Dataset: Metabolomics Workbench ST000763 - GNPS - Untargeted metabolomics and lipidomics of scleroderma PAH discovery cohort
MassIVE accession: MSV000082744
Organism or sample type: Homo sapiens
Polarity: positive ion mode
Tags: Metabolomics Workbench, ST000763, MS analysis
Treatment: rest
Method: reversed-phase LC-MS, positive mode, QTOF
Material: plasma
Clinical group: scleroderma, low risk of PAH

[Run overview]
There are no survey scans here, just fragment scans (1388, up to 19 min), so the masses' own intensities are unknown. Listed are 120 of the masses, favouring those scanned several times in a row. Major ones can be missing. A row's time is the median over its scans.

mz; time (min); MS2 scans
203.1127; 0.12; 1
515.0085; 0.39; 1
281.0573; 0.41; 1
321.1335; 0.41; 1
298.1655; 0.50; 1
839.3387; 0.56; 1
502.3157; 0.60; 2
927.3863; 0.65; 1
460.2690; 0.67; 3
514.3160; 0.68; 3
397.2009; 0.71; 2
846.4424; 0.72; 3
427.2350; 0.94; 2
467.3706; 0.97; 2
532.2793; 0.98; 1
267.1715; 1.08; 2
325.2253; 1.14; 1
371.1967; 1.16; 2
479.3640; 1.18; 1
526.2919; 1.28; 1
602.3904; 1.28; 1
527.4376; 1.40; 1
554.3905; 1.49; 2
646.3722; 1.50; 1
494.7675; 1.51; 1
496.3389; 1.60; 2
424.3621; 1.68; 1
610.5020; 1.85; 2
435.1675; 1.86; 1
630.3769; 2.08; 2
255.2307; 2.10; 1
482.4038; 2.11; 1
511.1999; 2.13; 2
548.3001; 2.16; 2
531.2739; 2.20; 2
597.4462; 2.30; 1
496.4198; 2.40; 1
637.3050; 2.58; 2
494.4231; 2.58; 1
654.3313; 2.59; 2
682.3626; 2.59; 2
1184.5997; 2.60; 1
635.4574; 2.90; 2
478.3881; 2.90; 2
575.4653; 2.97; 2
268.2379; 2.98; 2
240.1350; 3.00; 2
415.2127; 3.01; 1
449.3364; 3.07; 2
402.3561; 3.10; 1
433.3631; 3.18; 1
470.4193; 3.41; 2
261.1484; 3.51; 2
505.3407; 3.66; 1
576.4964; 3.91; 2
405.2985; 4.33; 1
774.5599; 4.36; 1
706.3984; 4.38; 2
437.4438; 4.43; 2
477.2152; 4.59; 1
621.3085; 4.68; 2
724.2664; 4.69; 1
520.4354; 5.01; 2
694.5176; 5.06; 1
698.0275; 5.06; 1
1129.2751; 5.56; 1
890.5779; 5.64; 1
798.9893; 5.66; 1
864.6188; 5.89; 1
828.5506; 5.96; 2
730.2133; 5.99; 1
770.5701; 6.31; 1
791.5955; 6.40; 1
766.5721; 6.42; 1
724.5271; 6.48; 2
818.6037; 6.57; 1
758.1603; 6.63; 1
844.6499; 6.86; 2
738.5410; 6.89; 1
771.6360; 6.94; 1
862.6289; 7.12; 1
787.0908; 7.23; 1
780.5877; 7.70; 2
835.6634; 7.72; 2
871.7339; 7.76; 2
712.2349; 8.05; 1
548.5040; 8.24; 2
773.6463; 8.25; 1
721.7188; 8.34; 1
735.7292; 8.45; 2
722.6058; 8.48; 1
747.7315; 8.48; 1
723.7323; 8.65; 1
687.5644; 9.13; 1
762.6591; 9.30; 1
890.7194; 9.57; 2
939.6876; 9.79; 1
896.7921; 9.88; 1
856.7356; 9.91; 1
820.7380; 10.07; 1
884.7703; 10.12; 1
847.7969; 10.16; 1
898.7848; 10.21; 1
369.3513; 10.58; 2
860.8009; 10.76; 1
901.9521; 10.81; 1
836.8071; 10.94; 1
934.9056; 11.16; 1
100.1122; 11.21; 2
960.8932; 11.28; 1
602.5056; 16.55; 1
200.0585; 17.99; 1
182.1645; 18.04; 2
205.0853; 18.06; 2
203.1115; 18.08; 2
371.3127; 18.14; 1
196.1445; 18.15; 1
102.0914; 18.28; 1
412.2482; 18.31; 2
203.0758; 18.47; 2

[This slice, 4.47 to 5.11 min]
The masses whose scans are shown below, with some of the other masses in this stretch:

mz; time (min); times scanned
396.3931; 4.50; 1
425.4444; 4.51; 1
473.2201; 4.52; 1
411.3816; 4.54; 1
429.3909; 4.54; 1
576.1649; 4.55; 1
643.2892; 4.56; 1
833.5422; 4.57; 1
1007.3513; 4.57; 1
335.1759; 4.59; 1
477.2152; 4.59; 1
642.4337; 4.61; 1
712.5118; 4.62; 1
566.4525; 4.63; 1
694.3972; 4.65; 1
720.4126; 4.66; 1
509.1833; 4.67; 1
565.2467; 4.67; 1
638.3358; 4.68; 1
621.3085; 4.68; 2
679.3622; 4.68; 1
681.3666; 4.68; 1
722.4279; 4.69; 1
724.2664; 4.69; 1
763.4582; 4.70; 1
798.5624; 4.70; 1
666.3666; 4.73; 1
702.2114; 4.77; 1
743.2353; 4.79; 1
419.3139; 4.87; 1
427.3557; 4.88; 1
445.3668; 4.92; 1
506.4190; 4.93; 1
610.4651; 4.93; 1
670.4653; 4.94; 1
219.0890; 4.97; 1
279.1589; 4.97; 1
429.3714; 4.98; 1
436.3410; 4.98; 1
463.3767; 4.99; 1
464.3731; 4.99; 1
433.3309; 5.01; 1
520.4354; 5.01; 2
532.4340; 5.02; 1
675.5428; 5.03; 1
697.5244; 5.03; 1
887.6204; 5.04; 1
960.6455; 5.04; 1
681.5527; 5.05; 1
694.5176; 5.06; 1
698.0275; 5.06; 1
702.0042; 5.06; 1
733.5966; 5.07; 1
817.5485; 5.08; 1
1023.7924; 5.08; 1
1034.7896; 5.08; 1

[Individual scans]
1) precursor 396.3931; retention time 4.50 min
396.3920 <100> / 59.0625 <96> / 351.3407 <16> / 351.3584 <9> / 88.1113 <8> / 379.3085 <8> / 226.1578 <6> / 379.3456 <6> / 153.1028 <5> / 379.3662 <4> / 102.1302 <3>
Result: By mass alone: 153.1028 C8H13N2O+, 88.1113 C5H14N+. No confident formula. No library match.

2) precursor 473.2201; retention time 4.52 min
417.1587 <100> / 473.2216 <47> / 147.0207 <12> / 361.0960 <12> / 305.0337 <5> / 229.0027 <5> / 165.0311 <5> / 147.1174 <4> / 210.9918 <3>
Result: Neutral losses: C4H8 to 417.1587. Candidate ion formulas, none certain: C23H39O6P2+, score 0.24. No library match.

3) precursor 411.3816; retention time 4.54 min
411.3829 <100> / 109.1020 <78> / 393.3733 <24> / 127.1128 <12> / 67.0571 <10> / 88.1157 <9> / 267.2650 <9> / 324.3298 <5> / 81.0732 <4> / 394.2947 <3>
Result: Ion formula probably C26H51O3+. A better scan would help confirm this. (p = 0.78).
Assigned peaks: 109.1020: C8H13+; 127.1128: C8H15O+; 393.3733: C26H49O2+ loss of H2O; 411.3829: C26H51O3+ precursor
Possible structures for C26H50O3 [M+H]+ (probability): 4-(oxolan-2-yl)butan-2-yl octadecanoate, CCCCCCCCCCCCCCCCCC(=O)OC(C)CCC1CCCO1 (0.09); octyl (Z,12R)-12-hydroxyoctadec-9-enoate, CCCCCCCCOC(=O)CCCCCCCC=CCC(O)CCCCCC (0.06); none of these (0.85)

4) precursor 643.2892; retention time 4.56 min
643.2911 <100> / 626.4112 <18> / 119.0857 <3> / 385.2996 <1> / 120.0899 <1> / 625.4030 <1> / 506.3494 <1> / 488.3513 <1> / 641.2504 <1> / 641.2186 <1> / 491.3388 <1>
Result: The ion is C33H50NaO7P2+. This ion alone may not settle the call.

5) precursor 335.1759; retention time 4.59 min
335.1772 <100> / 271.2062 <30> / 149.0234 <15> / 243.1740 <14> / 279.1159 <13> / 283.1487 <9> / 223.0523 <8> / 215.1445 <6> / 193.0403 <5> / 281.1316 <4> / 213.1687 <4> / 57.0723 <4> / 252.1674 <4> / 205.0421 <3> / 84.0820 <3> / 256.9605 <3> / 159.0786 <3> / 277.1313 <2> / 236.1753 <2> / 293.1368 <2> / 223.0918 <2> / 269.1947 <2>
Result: Ion formula probably C19H28O3P+. May be an in-source fragment.

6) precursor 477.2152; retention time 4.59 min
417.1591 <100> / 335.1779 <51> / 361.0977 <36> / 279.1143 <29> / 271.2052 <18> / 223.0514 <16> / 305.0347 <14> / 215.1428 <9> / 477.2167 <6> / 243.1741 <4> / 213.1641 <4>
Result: Candidate ion formulas, none certain: C29H34O4P+, score 0.64. Top candidate: [M+H]+ of C29H33O4P. Assuming C29H34O4P+: assigned ions: 417.1591 C26H26O3P+, 361.0977 C22H18O3P+, 305.0347 C18H10O3P+, 279.1143 C15H20O3P+, 271.2052 C19H27O+, 223.0514 C11H12O3P+, 215.1428 C15H19O+. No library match.

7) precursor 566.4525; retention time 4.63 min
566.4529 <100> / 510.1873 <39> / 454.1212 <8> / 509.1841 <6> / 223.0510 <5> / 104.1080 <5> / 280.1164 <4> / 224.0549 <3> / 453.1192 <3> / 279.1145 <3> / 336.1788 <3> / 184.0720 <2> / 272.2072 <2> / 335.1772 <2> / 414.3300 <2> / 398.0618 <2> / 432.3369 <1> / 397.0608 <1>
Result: Ion formula probably C30H65NO6P+.

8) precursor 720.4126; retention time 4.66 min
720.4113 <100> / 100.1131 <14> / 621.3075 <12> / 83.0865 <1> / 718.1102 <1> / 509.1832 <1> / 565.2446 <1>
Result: By mass alone: 100.1131 C6H14N+, 83.0865 C6H11+. No confident formula. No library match.

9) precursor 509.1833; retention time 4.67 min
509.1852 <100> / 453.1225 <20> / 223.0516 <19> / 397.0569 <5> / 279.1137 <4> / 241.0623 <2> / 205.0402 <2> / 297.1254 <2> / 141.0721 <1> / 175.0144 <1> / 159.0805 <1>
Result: Reads as metal adduct ion. (p = 0.66)

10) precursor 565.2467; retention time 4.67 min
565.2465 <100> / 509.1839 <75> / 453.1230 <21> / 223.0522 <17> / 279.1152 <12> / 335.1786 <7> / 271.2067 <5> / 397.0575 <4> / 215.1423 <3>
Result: Ion formula probably C29H43O7P2+. (p = 0.58).
Assigned peaks: 215.1423: C15H19O+; 223.0522: C11H12O3P+; 271.2067: C19H27O+; 453.1230: C21H27O7P2+; 509.1839: C25H35O7P2+ loss of C4H8; 565.2465: C29H43O7P2+ precursor

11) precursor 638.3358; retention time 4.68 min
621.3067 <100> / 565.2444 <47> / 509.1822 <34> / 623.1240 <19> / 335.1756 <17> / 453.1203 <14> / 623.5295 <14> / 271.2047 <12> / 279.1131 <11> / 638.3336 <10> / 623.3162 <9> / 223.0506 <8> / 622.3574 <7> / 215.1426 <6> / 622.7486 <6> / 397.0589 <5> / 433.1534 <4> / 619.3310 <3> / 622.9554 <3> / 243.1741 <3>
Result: Ion formula probably C33H54NO7P2+. (p = 0.59).
Assigned peaks: 215.1426: C15H19O+; 271.2047: C19H27O+; 397.0589: C17H19O7P2+; 433.1534: C19H31O7P2+; 453.1203: C21H27O7P2+; 509.1822: C25H35O7P2+; 621.3067: C33H51O7P2+ loss of NH3; 638.3336: C33H54NO7P2+ precursor
Possible structures for C33H50O7P2 [M+NH4]+ (probability): CC(C)(C)c1ccc(OP2OCC3(CO2)COP(=O)(Oc2ccc(C(C)(C)C)cc2C(C)(C)C)OC3)c(C(C)(C)C)c1 (0.39); none of these (0.61)

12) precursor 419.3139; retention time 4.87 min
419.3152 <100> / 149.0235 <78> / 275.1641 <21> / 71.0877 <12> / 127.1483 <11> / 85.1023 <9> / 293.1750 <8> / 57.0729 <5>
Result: [M+H]+ of C26H42O4; probably Diisononyl phthalate, CC(C)CCCCCCOC(=O)c1ccccc1C(=O)OCCCCCCC(C)C or a near isomer. (p = 0.76). Class: Benzene and substituted derivatives.
Assigned peaks: 85.1023: C6H13+; 127.1483: C9H19+; 149.0235: C8H5O3+; 275.1641: C17H23O3+; 293.1750: C17H25O4+; 419.3152: C26H43O4+ precursor

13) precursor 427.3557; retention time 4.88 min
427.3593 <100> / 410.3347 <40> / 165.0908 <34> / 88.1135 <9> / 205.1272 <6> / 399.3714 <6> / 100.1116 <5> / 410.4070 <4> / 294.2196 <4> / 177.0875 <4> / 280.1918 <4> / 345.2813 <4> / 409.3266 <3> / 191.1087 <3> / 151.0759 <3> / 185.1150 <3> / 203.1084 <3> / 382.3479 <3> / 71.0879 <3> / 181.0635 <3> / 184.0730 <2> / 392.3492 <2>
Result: Ion formula probably C29H47O2+. A better scan would help confirm this.

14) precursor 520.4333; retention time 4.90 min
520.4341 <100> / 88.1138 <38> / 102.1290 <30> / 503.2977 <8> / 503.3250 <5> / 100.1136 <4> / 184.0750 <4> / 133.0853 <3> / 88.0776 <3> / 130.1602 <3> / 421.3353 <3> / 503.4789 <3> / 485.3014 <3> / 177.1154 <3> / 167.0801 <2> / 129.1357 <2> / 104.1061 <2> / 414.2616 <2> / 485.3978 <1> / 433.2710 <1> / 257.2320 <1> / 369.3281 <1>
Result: Ion formula probably C30H59NNaO4+. This ion alone may not settle the call.

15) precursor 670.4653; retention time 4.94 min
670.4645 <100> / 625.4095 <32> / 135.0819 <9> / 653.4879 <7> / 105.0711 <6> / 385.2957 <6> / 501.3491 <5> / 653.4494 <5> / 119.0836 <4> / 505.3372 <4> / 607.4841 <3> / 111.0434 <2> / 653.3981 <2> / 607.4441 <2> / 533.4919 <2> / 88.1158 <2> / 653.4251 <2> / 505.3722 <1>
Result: Neutral losses: C2H7N to 625.4095. By mass alone: 105.0711 C8H9+. No confident formula. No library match.

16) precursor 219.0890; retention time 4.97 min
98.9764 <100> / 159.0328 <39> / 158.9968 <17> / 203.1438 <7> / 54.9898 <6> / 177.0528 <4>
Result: Reads as metal adduct ion. (p = 0.71)

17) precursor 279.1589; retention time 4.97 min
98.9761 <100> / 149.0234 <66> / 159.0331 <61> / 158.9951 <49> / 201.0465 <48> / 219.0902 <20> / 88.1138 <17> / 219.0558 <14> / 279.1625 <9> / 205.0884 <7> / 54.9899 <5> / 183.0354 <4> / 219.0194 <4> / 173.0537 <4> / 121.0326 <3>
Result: Likely calcium adduct ion: CaC10H27N2O4+. (p = 0.73)

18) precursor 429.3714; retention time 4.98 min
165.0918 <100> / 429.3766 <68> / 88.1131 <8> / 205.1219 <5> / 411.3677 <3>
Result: Candidate ion formulas, none certain: C29H49O2+, score 0.63. Assuming C29H49O2+: fragment formulas: 205.1219 C13H17O2+, 165.0918 C10H13O2+. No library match.

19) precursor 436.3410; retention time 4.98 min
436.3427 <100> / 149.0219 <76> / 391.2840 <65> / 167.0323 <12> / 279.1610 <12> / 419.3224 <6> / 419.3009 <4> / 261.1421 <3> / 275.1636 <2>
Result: Ion formula probably C26H46NO4+. A better scan would help confirm this.

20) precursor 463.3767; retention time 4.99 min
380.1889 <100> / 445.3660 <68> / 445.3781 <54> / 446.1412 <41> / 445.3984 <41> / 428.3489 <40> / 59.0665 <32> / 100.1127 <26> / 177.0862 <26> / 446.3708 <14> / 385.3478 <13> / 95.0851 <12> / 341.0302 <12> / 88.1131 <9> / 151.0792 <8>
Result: Ion formula probably C29H51O4+. A better scan would help confirm this.

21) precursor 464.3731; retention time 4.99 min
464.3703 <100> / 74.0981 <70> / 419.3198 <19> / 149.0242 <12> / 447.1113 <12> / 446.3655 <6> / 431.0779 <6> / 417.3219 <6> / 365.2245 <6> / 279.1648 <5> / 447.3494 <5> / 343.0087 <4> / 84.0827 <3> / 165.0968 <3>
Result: Ion formula probably C28H50NO4+. A better scan would help confirm this.

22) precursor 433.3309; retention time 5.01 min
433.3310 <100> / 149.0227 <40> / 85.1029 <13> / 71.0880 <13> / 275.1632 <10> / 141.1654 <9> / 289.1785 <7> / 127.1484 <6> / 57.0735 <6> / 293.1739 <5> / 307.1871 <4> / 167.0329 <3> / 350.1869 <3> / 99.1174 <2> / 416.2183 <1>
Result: The ion is C27H45O4+. A better scan would help confirm this. (p = 0.94).
Assigned peaks: 127.1484: C9H19+; 149.0227: C8H5O3+; 167.0329: C8H7O4+; 275.1632: C17H23O3+; 289.1785: C18H25O3+; 293.1739: C17H25O4+; 433.3310: C27H45O4+ precursor

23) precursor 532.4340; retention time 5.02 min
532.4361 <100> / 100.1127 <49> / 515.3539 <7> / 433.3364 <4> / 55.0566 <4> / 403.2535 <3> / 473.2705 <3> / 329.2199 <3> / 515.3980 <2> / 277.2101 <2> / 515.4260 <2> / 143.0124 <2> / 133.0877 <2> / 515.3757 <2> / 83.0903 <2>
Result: By mass alone: 100.1127 C6H14N+. Candidate ion formulas, none certain: C33H58NO4+, score 0.19. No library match.

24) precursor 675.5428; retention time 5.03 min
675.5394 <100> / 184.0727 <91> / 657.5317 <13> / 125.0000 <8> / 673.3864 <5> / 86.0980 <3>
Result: Fragments are those of a sphingomyelin. Mass fits SM 32:1;O2, C37H75N2O6P, as [M+H]+.
Assigned peaks: 125.0000: C2H6O4P+; 184.0727: C5H15NO4P+; 657.5317: C37H74N2O5P+ loss of H2O; 675.5394: C37H76N2O6P+ precursor

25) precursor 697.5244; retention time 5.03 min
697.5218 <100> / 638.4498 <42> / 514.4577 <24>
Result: Elutes with scan 24, and the two masses fit one molecule, C37H75N2O6P, as [M+H]+ there and [M+Na]+ here. [M+Na]+ of SM 32:1;O2, C37H75N2O6P. (p = 0.96).
Assigned peaks: 514.4577: C32H61NNaO2+; 638.4498: C34H66NNaO6P+ loss of C3H9N; 697.5218: C37H75N2NaO6P+ precursor

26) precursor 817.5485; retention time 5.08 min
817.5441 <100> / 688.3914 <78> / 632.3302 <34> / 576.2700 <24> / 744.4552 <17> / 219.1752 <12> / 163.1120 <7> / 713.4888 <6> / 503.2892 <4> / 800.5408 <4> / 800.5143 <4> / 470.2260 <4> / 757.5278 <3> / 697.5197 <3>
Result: Ion formula probably C48H73N4O7+. A better scan would help confirm this. (p = 0.68).
Assigned peaks: 163.1120: C11H15O+; 219.1752: C15H23O+; 470.2260: C25H32N3O6+; 576.2700: C32H38N3O7+; 632.3302: C36H46N3O7+; 744.4552: C44H62N3O7+ loss of C4H11N; 757.5278: C46H69N4O5+ loss of C2H4O2; 817.5441: C48H73N4O7+ precursor

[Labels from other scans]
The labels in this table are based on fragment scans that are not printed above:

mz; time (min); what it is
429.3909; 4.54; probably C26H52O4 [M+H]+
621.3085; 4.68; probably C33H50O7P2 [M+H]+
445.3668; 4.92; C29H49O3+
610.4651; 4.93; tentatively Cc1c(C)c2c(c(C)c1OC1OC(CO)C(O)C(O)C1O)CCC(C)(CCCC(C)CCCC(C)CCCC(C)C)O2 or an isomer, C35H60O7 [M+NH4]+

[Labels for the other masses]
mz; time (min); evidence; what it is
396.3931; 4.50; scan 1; unlabelled
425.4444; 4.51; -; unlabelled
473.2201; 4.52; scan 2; unlabelled
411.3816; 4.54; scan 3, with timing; probably [M+H-H2O]+ of the molecule that gives 429.3909 (C26H52O4)
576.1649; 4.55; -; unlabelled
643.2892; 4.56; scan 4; probably C33H50NaO7P2+
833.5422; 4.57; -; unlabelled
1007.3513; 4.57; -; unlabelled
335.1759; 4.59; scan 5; tentatively C19H28O3P+
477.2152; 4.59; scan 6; unlabelled
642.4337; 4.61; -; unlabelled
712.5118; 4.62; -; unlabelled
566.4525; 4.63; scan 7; tentatively C30H65NO6P+
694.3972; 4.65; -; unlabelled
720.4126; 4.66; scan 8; unlabelled
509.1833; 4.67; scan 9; probably a metal adduct ion
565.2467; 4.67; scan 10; tentatively C29H43O7P2+
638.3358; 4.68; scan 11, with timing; probably [M+NH4]+ of the molecule that gives 621.3085 (C33H50O7P2)
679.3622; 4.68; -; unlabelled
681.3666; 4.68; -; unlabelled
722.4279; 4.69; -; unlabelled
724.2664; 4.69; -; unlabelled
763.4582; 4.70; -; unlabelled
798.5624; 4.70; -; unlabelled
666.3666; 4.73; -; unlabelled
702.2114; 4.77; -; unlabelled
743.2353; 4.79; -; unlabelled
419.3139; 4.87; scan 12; likely Diisononyl phthalate or an isomer, C26H42O4 [M+H]+, usually a lab contaminant
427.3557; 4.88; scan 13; tentatively C29H47O2+
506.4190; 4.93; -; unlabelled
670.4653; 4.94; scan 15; unlabelled
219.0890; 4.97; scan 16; probably a metal adduct ion
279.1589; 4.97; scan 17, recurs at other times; probably a calcium adduct ion (perhaps background, or a peak's tail)
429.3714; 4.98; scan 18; unlabelled
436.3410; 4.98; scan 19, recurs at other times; tentatively C26H46NO4+ (perhaps background, or a peak's tail)
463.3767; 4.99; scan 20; tentatively C29H51O4+
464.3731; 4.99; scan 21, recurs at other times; tentatively C28H50NO4+ (perhaps background, or a peak's tail)
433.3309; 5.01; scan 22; probably C27H45O4+
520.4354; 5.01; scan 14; tentatively C30H59NNaO4+
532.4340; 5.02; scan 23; unlabelled
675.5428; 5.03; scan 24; SM 32:1;O2, C37H75N2O6P [M+H]+
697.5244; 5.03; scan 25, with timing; probably [M+Na]+ of the molecule that gives 675.5428 (SM 32:1;O2)
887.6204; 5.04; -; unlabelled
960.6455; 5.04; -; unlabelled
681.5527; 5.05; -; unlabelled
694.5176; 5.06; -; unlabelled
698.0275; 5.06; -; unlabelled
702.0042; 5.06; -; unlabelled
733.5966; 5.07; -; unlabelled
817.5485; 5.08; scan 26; tentatively C48H73N4O7+
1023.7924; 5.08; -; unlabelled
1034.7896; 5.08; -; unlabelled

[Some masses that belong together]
- At 4.54 min, 2 masses probably come from one molecule, C26H52O4: 429.3909 [M+H]+ and 411.3816 [M+H-H2O]+.
- At 4.68 min, 2 masses probably come from one molecule, C33H50O7P2: 621.3085 [M+H]+ and 638.3358 [M+NH4]+.
- At 5.03 min, 2 masses probably come from one molecule, SM 32:1;O2 (C37H75N2O6P): 675.5428 [M+H]+ and 697.5244 [M+Na]+.